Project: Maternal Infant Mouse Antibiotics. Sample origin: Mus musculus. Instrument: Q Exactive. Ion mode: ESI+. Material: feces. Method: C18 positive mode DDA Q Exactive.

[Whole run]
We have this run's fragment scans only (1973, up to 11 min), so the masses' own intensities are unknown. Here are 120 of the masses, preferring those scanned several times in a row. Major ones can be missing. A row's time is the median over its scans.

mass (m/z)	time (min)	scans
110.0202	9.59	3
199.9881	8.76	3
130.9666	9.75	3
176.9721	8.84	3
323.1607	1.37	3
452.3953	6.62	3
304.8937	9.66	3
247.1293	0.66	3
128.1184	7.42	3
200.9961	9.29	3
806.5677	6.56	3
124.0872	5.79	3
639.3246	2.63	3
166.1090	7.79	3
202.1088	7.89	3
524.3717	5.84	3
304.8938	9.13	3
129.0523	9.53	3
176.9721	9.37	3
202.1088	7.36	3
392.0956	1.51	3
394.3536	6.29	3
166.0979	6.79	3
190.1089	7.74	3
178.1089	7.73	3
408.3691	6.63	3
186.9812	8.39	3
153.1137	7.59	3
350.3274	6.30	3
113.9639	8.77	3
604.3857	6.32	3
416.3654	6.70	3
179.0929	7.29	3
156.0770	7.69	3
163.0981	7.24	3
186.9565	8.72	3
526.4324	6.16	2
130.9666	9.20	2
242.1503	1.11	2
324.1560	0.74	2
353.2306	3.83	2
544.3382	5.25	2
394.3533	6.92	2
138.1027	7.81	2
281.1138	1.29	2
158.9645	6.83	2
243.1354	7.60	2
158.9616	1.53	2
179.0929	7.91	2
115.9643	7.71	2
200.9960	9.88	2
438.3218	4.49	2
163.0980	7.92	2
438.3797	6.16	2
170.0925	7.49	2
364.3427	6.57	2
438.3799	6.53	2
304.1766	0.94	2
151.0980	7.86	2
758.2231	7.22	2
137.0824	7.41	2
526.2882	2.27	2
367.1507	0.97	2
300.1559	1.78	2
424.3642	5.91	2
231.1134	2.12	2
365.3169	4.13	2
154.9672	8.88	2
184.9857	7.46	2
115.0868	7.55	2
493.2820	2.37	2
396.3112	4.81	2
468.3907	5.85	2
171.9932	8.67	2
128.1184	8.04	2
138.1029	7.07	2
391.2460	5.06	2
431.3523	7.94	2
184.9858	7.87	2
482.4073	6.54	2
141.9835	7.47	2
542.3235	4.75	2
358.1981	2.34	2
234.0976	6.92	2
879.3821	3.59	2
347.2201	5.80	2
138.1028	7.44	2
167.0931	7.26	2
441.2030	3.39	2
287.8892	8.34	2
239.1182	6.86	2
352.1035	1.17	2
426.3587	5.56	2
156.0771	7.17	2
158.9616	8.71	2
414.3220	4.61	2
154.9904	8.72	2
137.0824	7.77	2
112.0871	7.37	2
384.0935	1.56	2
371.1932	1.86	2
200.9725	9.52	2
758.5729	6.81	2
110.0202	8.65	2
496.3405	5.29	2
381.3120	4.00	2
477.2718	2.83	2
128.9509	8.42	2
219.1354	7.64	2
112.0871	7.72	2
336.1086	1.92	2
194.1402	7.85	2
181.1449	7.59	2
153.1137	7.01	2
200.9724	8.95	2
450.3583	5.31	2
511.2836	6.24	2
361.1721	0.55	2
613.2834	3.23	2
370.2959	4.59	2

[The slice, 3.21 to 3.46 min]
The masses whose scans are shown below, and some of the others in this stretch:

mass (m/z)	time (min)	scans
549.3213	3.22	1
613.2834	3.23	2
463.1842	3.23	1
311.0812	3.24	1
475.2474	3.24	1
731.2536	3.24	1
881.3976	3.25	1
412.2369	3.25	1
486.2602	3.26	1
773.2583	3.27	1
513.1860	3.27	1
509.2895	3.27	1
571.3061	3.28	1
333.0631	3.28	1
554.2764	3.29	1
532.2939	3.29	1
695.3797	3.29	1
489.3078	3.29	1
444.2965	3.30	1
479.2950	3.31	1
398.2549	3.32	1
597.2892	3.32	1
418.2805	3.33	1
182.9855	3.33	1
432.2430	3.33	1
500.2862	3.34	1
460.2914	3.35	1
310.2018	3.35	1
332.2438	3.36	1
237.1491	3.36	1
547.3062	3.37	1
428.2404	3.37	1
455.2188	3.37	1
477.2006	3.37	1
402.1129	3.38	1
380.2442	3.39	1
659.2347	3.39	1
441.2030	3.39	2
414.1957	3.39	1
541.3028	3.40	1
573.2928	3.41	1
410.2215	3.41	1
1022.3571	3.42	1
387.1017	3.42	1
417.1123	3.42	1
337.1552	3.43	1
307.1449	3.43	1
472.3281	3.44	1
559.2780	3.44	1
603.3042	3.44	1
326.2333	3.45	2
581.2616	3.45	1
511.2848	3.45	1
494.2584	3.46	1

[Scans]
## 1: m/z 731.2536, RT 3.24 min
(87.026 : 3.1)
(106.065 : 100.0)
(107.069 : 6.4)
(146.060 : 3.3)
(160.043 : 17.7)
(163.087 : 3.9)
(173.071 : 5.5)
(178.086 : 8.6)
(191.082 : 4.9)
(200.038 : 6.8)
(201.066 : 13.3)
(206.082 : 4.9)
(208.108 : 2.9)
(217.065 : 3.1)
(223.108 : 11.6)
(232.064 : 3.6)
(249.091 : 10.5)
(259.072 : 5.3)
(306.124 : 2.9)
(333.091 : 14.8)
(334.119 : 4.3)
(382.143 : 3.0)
Composition C33H43N6O9S2+; not identified further. Class: Carboxylic acids and derivatives.
Fragment ions:
m/z 106.065 C7H8N+
m/z 160.043 C6H10NO2S+
m/z 173.071 C10H9N2O+
m/z 178.086 C10H12NO2+
m/z 191.082 C10H11N2O2+
m/z 200.038 C8H10NO3S+
m/z 206.082 C11H12NO3+
m/z 223.108 C11H15N2O3+

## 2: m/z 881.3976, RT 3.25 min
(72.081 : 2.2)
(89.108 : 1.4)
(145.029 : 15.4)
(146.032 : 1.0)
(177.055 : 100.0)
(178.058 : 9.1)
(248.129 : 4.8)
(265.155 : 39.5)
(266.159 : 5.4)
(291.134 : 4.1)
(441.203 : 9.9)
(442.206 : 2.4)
Composition C48H57N4O12+; not identified further. Class: Cinnamic acids and derivatives.
Fragment ions:
m/z 145.029 C9H5O2+
m/z 177.055 C10H9O3+
m/z 248.129 C14H18NO3+
m/z 265.155 C14H21N2O3+
m/z 291.134 C15H19N2O4+
m/z 441.203 C24H29N2O6+

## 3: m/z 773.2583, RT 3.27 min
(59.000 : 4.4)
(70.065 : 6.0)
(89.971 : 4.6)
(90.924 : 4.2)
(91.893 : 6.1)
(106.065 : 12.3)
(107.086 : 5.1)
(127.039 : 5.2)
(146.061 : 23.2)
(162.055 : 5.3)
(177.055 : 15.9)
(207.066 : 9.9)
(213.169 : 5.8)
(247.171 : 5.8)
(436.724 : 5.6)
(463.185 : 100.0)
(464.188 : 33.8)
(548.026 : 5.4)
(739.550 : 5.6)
Small ions: 127.039 C6H7O3+, 107.086 C8H11+, 106.065 C7H8N+, 70.065 C4H8N+.

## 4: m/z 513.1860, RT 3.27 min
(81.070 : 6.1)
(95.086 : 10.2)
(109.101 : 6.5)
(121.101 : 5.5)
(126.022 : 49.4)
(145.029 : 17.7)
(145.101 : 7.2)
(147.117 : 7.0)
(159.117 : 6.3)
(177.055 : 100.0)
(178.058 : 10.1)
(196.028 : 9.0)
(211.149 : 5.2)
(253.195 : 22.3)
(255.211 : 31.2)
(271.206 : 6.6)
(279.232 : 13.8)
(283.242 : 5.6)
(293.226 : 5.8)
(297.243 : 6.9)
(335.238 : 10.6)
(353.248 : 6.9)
Small ions: 159.117 C12H15+, 147.117 C11H15+, 145.101 C11H13+, 121.101 C9H13+, 109.101 C8H13+, 95.086 C7H11+, 81.070 C6H9+.

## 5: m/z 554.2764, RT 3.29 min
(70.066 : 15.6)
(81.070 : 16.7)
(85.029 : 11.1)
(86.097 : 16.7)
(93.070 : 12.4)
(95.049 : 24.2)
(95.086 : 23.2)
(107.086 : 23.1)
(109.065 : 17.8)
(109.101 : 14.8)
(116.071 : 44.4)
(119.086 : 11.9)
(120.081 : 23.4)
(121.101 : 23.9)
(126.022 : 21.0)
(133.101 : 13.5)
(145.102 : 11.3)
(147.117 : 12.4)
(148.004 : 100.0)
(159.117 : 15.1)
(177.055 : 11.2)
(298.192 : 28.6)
Ion C26H45NNaO8S+, likely [M+Na]+ of C26H45NO8S; structure open.
Fragment ions:
m/z 70.066 C4H8N+
m/z 81.070 C6H9+
m/z 85.029 C4H5O2+
m/z 86.097 C5H12N+
m/z 93.070 C7H9+
m/z 95.049 C6H7O+
m/z 95.086 C7H11+
m/z 107.086 C8H11+
m/z 109.065 C7H9O+
m/z 109.101 C8H13+
m/z 116.071 C5H10NO2+
m/z 119.086 C9H11+
m/z 120.081 C8H10N+
m/z 121.101 C9H13+
m/z 126.022 C2H8NO3S+
m/z 133.101 C10H13+
m/z 145.102 C11H13+
m/z 147.117 C11H15+
m/z 159.117 C12H15+
m/z 177.055 C10H9O3+

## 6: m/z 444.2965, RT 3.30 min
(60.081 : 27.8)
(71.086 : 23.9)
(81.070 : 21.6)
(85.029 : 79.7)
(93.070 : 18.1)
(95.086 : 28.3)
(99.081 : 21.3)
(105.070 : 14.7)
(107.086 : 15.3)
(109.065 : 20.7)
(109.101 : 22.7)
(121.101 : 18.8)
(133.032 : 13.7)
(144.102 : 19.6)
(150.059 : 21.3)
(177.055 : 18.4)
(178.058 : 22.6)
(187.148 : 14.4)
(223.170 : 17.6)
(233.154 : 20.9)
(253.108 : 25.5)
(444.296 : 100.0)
Ion C23H42NO7+, likely [M+H]+ of C23H41NO7; structure open.
Fragment ions:
m/z 60.081 C3H10N+
m/z 71.086 C5H11+
m/z 81.070 C6H9+
m/z 85.029 C4H5O2+
m/z 93.070 C7H9+
m/z 95.086 C7H11+
m/z 99.081 C6H11O+
m/z 105.070 C8H9+
m/z 107.086 C8H11+
m/z 109.065 C7H9O+
m/z 109.101 C8H13+
m/z 121.101 C9H13+
m/z 144.102 C7H14NO2+
m/z 177.055 C10H9O3+
m/z 187.148 C14H19+
m/z 223.170 C14H23O2+
m/z 233.154 C15H21O2+
m/z 444.296 C23H42NO7+ precursor

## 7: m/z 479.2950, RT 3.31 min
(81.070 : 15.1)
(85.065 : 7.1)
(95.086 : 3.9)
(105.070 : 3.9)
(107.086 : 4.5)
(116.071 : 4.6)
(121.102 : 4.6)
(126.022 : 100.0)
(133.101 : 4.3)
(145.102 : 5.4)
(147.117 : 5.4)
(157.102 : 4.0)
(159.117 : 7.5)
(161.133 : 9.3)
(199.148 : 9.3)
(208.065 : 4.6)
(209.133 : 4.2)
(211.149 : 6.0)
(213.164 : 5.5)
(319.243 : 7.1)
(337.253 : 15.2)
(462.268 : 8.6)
Level 4: C26H43N2O4S+.
Fragment ions:
m/z 81.070 C6H9+
m/z 85.065 C5H9O+
m/z 107.086 C8H11+
m/z 116.071 C5H10NO2+
m/z 121.102 C9H13+
m/z 126.022 C2H8NO3S+
m/z 133.101 C10H13+
m/z 145.102 C11H13+
m/z 147.117 C11H15+
m/z 159.117 C12H15+
m/z 161.133 C12H17+
m/z 199.148 C15H19+
m/z 208.065 C7H14NO4S+
m/z 211.149 C16H19+
m/z 213.164 C16H21+
m/z 462.268 C26H40NO4S+ (NH3 lost)

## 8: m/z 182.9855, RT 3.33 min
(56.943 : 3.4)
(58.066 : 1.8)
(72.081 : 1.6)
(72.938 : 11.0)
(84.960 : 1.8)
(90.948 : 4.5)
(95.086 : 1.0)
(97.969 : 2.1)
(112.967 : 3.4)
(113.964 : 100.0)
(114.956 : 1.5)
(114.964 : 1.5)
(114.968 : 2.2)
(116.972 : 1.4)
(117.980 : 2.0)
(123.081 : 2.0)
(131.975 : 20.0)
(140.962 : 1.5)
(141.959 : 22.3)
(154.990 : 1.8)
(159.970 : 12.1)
Reads as inorganic or metal-containing ion.

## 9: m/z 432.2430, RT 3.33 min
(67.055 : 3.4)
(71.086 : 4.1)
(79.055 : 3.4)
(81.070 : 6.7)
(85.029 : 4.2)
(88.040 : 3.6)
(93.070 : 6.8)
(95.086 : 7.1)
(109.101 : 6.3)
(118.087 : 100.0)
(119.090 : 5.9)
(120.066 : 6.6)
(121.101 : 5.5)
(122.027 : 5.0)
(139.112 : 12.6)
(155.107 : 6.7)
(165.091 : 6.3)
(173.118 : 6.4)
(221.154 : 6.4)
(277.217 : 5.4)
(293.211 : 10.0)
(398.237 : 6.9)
Best ion formula, uncertain: C21H38NO6S+. A better scan would help confirm this.
Fragment ions:
m/z 71.086 C5H11+
m/z 81.070 C6H9+
m/z 85.029 C4H5O2+
m/z 93.070 C7H9+
m/z 95.086 C7H11+
m/z 109.101 C8H13+
m/z 118.087 C5H12NO2+
m/z 120.066 C4H10NO3+
m/z 121.101 C9H13+
m/z 122.027 C3H8NO2S+
m/z 139.112 C9H15O+
m/z 155.107 C9H15O2+
m/z 165.091 C10H13O2+
m/z 173.118 C9H17O3+
m/z 221.154 C14H21O2+
m/z 277.217 C18H29O2+
m/z 293.211 C18H29O3+

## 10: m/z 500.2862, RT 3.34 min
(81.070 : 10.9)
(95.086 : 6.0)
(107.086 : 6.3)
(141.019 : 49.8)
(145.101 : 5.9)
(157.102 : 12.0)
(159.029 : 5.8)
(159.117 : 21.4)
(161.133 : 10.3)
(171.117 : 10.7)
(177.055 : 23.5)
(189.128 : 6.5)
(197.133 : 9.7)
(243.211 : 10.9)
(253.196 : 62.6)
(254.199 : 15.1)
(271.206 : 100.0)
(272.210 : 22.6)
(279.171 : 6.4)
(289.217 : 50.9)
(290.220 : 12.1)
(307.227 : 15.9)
Tentatively 11-beta-hydroxyandrosterone-3-glucuronide, CC12CC(O)C3C(CCC4CC(OC5OC(C(=O)O)C(O)C(O)C5O)CCC43C)C1CCC2=O or a related isomer (C25H38O9, [M+NH4]+).
Fragment ions:
m/z 81.070 C6H9+
m/z 95.086 C7H11+
m/z 107.086 C8H11+
m/z 141.019 C6H5O4+
m/z 145.101 C11H13+
m/z 157.102 C12H13+
m/z 159.029 C6H7O5+
m/z 159.117 C12H15+
m/z 161.133 C12H17+
m/z 171.117 C13H15+
m/z 177.055 C10H9O3+
m/z 189.128 C13H17O+
m/z 197.133 C15H17+
m/z 243.211 C18H27+
m/z 253.196 C19H25+
m/z 271.206 C19H27O+
m/z 289.217 C19H29O2+
m/z 307.227 C19H31O3+
Possible structures for C25H38O9 [M+NH4]+ (probability):
11-beta-hydroxyandrosterone-3-glucuronide, CC12CC(O)C3C(CCC4CC(OC5OC(C(=O)O)C(O)C(O)C5O)CCC43C)C1CCC2=O, p=41%
CC12CCC3C(CCC4CC(OC5OC(C(=O)O)C(O)C(O)C5O)CC(O)C43C)C1CCC2=O, p=7%
other, p=52%

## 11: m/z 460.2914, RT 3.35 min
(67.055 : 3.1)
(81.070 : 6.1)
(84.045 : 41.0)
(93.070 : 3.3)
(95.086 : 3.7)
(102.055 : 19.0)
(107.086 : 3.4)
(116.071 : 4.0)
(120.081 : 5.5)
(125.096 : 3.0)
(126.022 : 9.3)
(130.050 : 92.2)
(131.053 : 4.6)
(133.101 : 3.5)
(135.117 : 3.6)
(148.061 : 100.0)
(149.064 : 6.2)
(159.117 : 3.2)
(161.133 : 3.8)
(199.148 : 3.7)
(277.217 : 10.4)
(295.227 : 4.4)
Ion C23H42NO8+, likely [M+H]+ of C23H41NO8; structure open.
Fragment ions:
m/z 81.070 C6H9+
m/z 84.045 C4H6NO+
m/z 102.055 C4H8NO2+
m/z 116.071 C5H10NO2+
m/z 120.081 C8H10N+
m/z 130.050 C5H8NO3+
m/z 148.061 C5H10NO4+
m/z 277.217 C18H29O2+
m/z 295.227 C18H31O3+

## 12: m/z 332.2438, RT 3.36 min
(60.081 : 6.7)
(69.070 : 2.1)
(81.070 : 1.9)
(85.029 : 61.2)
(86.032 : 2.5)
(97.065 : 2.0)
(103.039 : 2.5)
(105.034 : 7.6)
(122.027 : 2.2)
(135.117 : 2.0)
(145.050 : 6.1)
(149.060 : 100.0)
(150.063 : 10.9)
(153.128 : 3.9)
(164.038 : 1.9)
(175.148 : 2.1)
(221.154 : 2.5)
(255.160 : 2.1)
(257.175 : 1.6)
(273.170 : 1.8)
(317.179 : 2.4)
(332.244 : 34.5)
Level 3: CAR 10:0;O | C17H33NO5 | [M+H]+. Only the carbons, unsaturation and extra oxygens of the chain are known.
Fragment ions:
m/z 60.081 C3H10N+
m/z 85.029 C4H5O2+
m/z 105.034 C7H5O+
m/z 145.050 C6H9O4+
m/z 149.060 C9H9O2+
m/z 332.244 C17H34NO5+ precursor

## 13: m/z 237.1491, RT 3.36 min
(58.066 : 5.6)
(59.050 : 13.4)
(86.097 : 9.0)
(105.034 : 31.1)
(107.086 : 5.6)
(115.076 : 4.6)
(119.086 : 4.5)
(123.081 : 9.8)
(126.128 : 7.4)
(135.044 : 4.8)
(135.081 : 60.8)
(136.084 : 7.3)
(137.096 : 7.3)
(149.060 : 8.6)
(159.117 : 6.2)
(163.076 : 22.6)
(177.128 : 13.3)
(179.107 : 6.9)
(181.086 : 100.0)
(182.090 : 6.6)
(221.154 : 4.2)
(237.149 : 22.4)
Composition C14H21O3+; not identified further.
Fragment ions:
m/z 59.050 C3H7O+
m/z 105.034 C7H5O+
m/z 107.086 C8H11+
m/z 115.076 C6H11O2+
m/z 119.086 C9H11+
m/z 123.081 C8H11O+
m/z 135.044 C8H7O2+
m/z 135.081 C9H11O+
m/z 137.096 C9H13O+
m/z 149.060 C9H9O2+ (C5H12O lost)
m/z 159.117 C12H15+ (C2H6O3 lost)
m/z 163.076 C10H11O2+ (C4H10O lost)
m/z 177.128 C12H17O+ (C2H4O2 lost)
m/z 179.107 C11H15O2+ (C3H6O lost)
m/z 181.086 C10H13O3+ (C4H8 lost)
m/z 237.149 C14H21O3+ precursor

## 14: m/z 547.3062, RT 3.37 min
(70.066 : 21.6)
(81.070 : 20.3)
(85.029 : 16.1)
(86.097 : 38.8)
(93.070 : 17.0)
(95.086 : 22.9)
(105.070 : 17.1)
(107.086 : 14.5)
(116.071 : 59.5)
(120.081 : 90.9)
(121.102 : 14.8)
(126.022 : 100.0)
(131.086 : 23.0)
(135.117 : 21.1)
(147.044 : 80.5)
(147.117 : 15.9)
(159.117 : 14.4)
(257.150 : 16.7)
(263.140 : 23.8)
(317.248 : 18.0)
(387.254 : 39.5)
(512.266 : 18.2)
Ion C26H47N2O8S+, likely [M+NH4]+ of C26H43NO8S; structure open. A better scan would help confirm this.
Fragment ions:
m/z 70.066 C4H8N+
m/z 81.070 C6H9+
m/z 85.029 C4H5O2+
m/z 86.097 C5H12N+
m/z 93.070 C7H9+
m/z 95.086 C7H11+
m/z 105.070 C8H9+
m/z 107.086 C8H11+
m/z 116.071 C5H10NO2+
m/z 120.081 C8H10N+
m/z 121.102 C9H13+
m/z 126.022 C2H8NO3S+
m/z 131.086 C10H11+
m/z 135.117 C10H15+
m/z 147.044 C9H7O2+
m/z 147.117 C11H15+
m/z 159.117 C12H15+
m/z 257.150 C12H21N2O4+
m/z 263.140 C14H19N2O3+
m/z 317.248 C21H33O2+
m/z 387.254 C24H35O4+

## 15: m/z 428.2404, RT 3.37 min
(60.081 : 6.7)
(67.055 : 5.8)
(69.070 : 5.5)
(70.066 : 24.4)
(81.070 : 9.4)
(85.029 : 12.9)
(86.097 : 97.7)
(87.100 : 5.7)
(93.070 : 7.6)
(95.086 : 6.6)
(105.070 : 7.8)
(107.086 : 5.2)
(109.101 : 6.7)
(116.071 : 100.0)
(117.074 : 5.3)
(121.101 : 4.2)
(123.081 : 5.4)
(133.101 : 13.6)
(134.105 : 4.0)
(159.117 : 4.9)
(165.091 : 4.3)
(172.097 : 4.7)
Formula candidates: C20H34N3O7+ 0.25. Small ions: 133.101 C10H13+, 123.081 C8H11O+, 116.071 C5H10NO2+, 109.101 C8H13+, 107.086 C8H11+, 105.070 C8H9+, 95.086 C7H11+, 93.070 C7H9+, 86.097 C5H12N+, 85.029 C4H5O2+, 81.070 C6H9+, 70.066 C4H8N+, 69.070 C5H9+, 67.055 C5H7+, 60.081 C3H10N+. Possible markers: 86.097 (leucine or isoleucine immonium), 70.066 (proline immonium).

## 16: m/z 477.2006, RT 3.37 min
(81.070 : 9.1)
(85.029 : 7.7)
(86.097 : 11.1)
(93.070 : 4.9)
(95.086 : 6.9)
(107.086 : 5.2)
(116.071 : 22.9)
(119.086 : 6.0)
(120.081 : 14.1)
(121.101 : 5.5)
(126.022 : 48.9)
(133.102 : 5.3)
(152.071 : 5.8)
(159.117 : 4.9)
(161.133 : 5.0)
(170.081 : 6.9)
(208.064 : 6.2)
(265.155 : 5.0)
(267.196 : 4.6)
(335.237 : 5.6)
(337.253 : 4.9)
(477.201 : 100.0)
Ion C25H30N2NaO6+, likely [M+Na]+ of C25H30N2O6; structure open. This ion alone may not settle the call.
Fragment ions:
m/z 81.070 C6H9+
m/z 85.029 C4H5O2+
m/z 86.097 C5H12N+
m/z 93.070 C7H9+
m/z 95.086 C7H11+
m/z 107.086 C8H11+
m/z 116.071 C5H10NO2+
m/z 119.086 C9H11+
m/z 120.081 C8H10N+
m/z 121.101 C9H13+
m/z 133.102 C10H13+
m/z 152.071 C8H10NO2+
m/z 159.117 C12H15+
m/z 161.133 C12H17+
m/z 170.081 C8H12NO3+
m/z 208.064 C13H8N2O+•
m/z 265.155 C14H21N2O3+
m/z 477.201 C25H30N2NaO6+ precursor

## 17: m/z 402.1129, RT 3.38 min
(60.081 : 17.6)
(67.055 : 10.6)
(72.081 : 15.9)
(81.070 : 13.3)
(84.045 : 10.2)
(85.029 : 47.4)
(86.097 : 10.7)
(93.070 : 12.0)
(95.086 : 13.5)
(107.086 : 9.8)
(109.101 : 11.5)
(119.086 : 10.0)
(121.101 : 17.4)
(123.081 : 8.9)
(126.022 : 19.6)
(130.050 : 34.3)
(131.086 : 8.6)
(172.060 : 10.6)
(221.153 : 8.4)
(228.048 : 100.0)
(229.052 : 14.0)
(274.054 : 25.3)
Formula candidates: C19H20N3O5S+ 0.63. Top candidate: [M+H]+ of C19H19N3O5S. If C19H20N3O5S+: fragments: 274.054 C14H12NO3S+, 228.048 C13H10NOS+, 172.060 C7H10NO4+, 131.086 C10H11+, 130.050 C5H8NO3+, 126.022 C2H8NO3S+, 123.081 C8H11O+, 121.101 C9H13+, 119.086 C9H11+, 109.101 C8H13+, 107.086 C8H11+, 95.086 C7H11+, 93.070 C7H9+, 86.097 C5H12N+, 85.029 C4H5O2+, 84.045 C4H6NO+, 81.070 C6H9+, 72.081 C4H10N+, 67.055 C5H7+, 60.081 C3H10N+.

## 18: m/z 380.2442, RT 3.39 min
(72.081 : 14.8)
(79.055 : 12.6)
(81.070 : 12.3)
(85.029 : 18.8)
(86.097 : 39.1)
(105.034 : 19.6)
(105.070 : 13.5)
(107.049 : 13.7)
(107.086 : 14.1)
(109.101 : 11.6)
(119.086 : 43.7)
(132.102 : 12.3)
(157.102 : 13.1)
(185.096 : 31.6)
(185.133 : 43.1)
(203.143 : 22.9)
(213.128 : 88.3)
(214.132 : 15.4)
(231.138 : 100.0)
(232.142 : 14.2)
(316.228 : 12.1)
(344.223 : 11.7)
Ion C21H34NO5+, likely [M+H]+ of C21H33NO5; structure open.
Fragment ions:
m/z 72.081 C4H10N+
m/z 79.055 C6H7+
m/z 81.070 C6H9+
m/z 85.029 C4H5O2+
m/z 86.097 C5H12N+
m/z 105.034 C7H5O+
m/z 105.070 C8H9+
m/z 107.049 C7H7O+
m/z 107.086 C8H11+
m/z 109.101 C8H13+
m/z 119.086 C9H11+
m/z 132.102 C6H14NO2+
m/z 157.102 C12H13+
m/z 185.096 C13H13O+
m/z 185.133 C14H17+
m/z 203.143 C14H19O+
m/z 231.138 C15H19O2+
m/z 316.228 C20H30NO2+ (CH2O2 + H2O lost)
m/z 344.223 C21H30NO3+ (2 H2O lost)

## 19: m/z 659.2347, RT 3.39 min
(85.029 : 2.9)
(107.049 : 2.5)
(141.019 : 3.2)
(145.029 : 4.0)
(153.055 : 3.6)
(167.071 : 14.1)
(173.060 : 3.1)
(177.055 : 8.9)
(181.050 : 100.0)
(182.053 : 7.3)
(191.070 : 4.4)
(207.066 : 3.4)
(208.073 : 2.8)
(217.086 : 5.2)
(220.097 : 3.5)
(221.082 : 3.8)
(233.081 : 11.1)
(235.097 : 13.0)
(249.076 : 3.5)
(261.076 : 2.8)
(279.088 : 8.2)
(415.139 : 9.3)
Ion C33H39O14+, likely [M+H]+ of C33H38O14; structure open. Class: Furanoid lignans.
Fragment ions:
m/z 167.071 C9H11O3+
m/z 177.055 C10H9O3+
m/z 181.050 C9H9O4+
m/z 191.070 C11H11O3+
m/z 217.086 C13H13O3+
m/z 233.081 C13H13O4+
m/z 235.097 C13H15O4+
m/z 279.088 C14H15O6+
m/z 415.139 C22H23O8+

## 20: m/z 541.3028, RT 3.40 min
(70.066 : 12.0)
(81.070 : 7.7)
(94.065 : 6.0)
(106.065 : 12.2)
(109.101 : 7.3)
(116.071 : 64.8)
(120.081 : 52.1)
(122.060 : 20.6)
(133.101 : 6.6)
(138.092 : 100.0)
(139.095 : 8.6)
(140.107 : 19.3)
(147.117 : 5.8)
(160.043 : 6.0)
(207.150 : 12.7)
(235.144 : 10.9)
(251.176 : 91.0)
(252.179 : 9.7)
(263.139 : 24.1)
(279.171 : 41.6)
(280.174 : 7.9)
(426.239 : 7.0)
Best ion formula, uncertain: C29H41N4O6+. A better scan would help confirm this.
Fragment ions:
m/z 70.066 C4H8N+
m/z 81.070 C6H9+
m/z 94.065 C6H8N+
m/z 106.065 C7H8N+
m/z 109.101 C8H13+
m/z 116.071 C5H10NO2+
m/z 120.081 C8H10N+
m/z 122.060 C7H8NO+
m/z 133.101 C10H13+
m/z 138.092 C8H12NO+
m/z 140.107 C8H14NO+
m/z 147.117 C11H15+
m/z 207.150 C12H19N2O+
m/z 235.144 C13H19N2O2+
m/z 251.176 C14H23N2O2+
m/z 263.139 C14H19N2O3+
m/z 279.171 C15H23N2O3+
m/z 426.239 C24H32N3O4+

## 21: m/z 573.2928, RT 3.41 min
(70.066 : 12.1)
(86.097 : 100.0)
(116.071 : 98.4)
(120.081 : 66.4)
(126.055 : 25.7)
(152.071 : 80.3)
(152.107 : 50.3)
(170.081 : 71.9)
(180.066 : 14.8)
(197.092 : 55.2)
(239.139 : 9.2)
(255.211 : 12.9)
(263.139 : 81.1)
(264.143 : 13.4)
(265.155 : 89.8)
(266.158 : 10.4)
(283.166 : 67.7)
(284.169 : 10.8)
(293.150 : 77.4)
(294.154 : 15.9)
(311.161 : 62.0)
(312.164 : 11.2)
Best ion formula, uncertain: C29H41N4O8+. This ion alone may not settle the call.
Fragment ions:
m/z 70.066 C4H8N+
m/z 86.097 C5H12N+
m/z 116.071 C5H10NO2+
m/z 120.081 C8H10N+
m/z 126.055 C6H8NO2+
m/z 152.071 C8H10NO2+
m/z 152.107 C9H14NO+
m/z 170.081 C8H12NO3+
m/z 180.066 C9H10NO3+
m/z 197.092 C9H13N2O3+
m/z 239.139 C12H19N2O3+
m/z 255.211 C19H27+
m/z 263.139 C14H19N2O3+
m/z 265.155 C14H21N2O3+
m/z 283.166 C14H23N2O4+
m/z 293.150 C15H21N2O4+
m/z 311.161 C15H23N2O5+

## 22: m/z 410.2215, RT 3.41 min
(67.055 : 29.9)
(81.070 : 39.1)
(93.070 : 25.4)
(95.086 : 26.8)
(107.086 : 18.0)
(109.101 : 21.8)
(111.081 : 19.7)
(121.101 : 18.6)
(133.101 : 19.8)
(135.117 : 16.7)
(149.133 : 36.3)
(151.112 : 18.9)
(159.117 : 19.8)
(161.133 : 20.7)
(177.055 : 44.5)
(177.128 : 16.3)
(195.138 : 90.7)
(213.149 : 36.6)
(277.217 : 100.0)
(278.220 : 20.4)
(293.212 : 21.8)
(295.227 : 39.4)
Best ion formula, uncertain: C18H36NO7S+. A better scan would help confirm this.
Fragment ions:
m/z 67.055 C5H7+
m/z 81.070 C6H9+
m/z 93.070 C7H9+
m/z 95.086 C7H11+
m/z 107.086 C8H11+
m/z 109.101 C8H13+
m/z 111.081 C7H11O+
m/z 121.101 C9H13+
m/z 133.101 C10H13+
m/z 135.117 C10H15+
m/z 149.133 C11H17+
m/z 151.112 C10H15O+
m/z 159.117 C12H15+
m/z 161.133 C12H17+
m/z 177.055 C10H9O3+
m/z 177.128 C12H17O+
m/z 195.138 C12H19O2+
m/z 213.149 C12H21O3+

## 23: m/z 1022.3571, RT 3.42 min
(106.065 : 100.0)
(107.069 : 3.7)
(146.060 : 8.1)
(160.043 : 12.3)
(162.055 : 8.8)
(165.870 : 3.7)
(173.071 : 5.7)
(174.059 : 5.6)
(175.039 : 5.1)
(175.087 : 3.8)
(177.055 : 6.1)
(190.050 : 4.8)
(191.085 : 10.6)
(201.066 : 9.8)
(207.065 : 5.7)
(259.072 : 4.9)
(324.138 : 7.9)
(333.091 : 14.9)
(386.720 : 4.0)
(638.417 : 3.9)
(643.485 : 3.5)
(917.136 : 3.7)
Tentatively CC1(C)SC(CNC(=O)C(NC(=O)C(NC(=O)C(NC(=O)C(NC(=O)C(N)c2ccccc2)C2NC(C(=O)O)C(C)(C)S2)c2ccccc2)C2NC(C(=O)O)C(C)(C)S2)c2ccccc2)NC1C(=O)O or a related isomer (C47H59N9O11S3, [M+H]+).
Fragment ions:
m/z 106.065 C7H8N+
m/z 146.060 C9H8NO+
m/z 160.043 C6H10NO2S+
m/z 173.071 C10H9N2O+
m/z 174.059 C7H12NO2S+
m/z 175.039 C10H7O3+
m/z 191.085 C7H15N2O2S+

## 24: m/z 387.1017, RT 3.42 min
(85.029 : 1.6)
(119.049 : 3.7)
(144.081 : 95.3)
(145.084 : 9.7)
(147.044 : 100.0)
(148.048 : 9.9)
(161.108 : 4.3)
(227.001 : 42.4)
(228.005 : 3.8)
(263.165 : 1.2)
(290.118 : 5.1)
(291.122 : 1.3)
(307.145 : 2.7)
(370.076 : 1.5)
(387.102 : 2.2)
Ion C19H19N2O5S+, likely [M+H]+ of C19H18N2O5S; structure open.
Fragment ions:
m/z 144.081 C10H10N+
m/z 147.044 C9H7O2+
m/z 161.108 C10H13N2+
m/z 227.001 C9H7O5S+
m/z 290.118 C19H16NO2+ (H3NO3S lost)
m/z 387.102 C19H19N2O5S+ precursor
Possible structures for C19H18N2O5S [M+H]+ (probability):
O=C(C=Cc1ccc(OS(=O)(=O)O)cc1)NCCc1c[nH]c2ccccc12 (in silico), p=22%
other, p=78%

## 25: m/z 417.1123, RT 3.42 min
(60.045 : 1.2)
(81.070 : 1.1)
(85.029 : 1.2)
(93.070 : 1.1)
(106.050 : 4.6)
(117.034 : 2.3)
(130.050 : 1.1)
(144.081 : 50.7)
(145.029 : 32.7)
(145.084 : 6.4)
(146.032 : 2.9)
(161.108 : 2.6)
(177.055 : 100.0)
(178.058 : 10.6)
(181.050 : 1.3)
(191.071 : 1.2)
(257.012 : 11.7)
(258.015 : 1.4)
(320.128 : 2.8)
Ion C20H21N2O6S+, likely [M+H]+ of C20H20N2O6S; structure open.
Fragment ions:
m/z 106.050 C3H8NO3+
m/z 144.081 C10H10N+
m/z 145.029 C9H5O2+
m/z 177.055 C10H9O3+
m/z 257.012 C10H9O6S+
Possible structures for C20H20N2O6S [M+H]+ (probability):
COc1cc(C=CC(=O)NCCc2c[nH]c3ccccc23)ccc1OS(=O)(=O)O (in silico), p=22%
other, p=78%

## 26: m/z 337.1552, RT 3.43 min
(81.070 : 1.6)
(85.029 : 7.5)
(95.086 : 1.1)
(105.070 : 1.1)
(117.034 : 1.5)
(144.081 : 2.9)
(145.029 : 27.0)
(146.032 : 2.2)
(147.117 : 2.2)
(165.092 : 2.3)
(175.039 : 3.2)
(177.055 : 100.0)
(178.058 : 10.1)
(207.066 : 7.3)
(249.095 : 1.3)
[M+H]+ of C20H20N2O3, probably COc1cc(C=CC(=O)NCCc2c[nH]c3ccccc23)ccc1O.
Fragment ions:
m/z 85.029 C4H5O2+
m/z 145.029 C9H5O2+
m/z 177.055 C10H9O3+ feruloyl acylium
Possible structures for C20H20N2O3 [M+H]+ (probability):
COc1cc(C=CC(=O)NCCc2c[nH]c3ccccc23)ccc1O, p=75%
other, p=25%

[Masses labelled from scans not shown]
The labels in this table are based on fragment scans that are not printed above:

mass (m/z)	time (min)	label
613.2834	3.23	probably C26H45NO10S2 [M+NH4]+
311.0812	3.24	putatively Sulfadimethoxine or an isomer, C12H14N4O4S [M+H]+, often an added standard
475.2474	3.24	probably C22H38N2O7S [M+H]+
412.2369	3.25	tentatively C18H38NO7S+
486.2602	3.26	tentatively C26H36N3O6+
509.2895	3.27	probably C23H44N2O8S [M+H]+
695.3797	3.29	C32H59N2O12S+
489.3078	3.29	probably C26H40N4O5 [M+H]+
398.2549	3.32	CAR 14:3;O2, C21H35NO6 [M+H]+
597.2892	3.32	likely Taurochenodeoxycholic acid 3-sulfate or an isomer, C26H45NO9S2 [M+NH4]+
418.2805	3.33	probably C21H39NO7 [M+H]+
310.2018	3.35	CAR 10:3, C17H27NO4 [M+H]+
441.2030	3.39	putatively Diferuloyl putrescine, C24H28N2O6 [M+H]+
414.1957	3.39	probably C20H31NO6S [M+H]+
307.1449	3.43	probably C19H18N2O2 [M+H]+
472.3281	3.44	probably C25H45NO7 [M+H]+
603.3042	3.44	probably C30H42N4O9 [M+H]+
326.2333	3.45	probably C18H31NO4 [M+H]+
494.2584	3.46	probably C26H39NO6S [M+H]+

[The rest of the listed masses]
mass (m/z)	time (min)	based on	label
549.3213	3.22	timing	probably [M+NH4]+ of the molecule that gives 554.2764 (C26H45NO8S)
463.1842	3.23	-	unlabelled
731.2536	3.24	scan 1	C33H43N6O9S2+
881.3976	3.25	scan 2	C48H57N4O12+
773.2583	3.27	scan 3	unlabelled
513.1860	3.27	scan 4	unlabelled
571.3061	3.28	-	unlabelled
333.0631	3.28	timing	probably [M+Na]+ of the molecule that gives 311.0812 (putatively Sulfadimethoxine or an isomer), often an added standard
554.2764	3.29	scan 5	probably C26H45NO8S [M+Na]+
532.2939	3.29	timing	probably [M+H]+ of the molecule that gives 554.2764 (C26H45NO8S)
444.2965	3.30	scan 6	probably C23H41NO7 [M+H]+
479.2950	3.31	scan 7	C26H43N2O4S+
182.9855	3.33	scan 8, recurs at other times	probably an inorganic or metal-containing ion (perhaps background, or a peak's tail)
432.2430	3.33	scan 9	tentatively C21H38NO6S+
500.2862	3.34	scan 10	tentatively 11-beta-hydroxyandrosterone-3-glucuronide or an isomer, C25H38O9 [M+NH4]+
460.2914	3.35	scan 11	probably C23H41NO8 [M+H]+
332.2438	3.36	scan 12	CAR 10:0;O, C17H33NO5 [M+H]+
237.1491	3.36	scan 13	C14H21O3+
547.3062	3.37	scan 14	probably C26H43NO8S [M+NH4]+
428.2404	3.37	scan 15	unlabelled
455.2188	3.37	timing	probably [M+H]+ of the molecule that gives 477.2006 (C25H30N2O6)
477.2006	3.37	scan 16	probably C25H30N2O6 [M+Na]+
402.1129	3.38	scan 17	unlabelled
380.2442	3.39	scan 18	probably C21H33NO5 [M+H]+
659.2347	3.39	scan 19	probably C33H38O14 [M+H]+
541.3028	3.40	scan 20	tentatively C29H41N4O6+
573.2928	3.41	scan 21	tentatively C29H41N4O8+
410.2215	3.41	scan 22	tentatively C18H36NO7S+
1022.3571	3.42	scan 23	tentatively CC1(C)SC(CNC(=O)C(NC(=O)C(NC(=O)C(NC(=O)C(NC(=O)C(N)c2ccccc2)C2NC(C(=O)O)C(C)(C)S2)c2ccccc2)C2NC(C(=O)O)C(C)(C)S2)c2ccccc2)NC1C(=O)O or an isomer, C47H59N9O11S3 [M+H]+
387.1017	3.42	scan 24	probably C19H18N2O5S [M+H]+
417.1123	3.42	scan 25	probably C20H20N2O6S [M+H]+
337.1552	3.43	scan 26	likely COc1cc(C=CC(=O)NCCc2c[nH]c3ccccc23)ccc1O, C20H20N2O3 [M+H]+
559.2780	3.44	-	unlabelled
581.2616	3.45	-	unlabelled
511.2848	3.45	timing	probably [M+NH4]+ of the molecule that gives 494.2584 (C26H39NO6S)

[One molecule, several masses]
- At 3.24 min, 2 masses probably come from one molecule, putatively Sulfadimethoxine or an isomer (C12H14N4O4S), often an added standard: 311.0812 [M+H]+ and 333.0631 [M+Na]+.
- At 3.29 min, 3 masses probably come from one molecule, C26H45NO8S: 554.2764 [M+Na]+, 532.2939 [M+H]+ and 549.3213 [M+NH4]+.
- At 3.37 min, 2 masses probably come from one molecule, C25H30N2O6: 477.2006 [M+Na]+ and 455.2188 [M+H]+.
- At 3.46 min, 2 masses probably come from one molecule, C26H39NO6S: 494.2584 [M+H]+ and 511.2848 [M+NH4]+.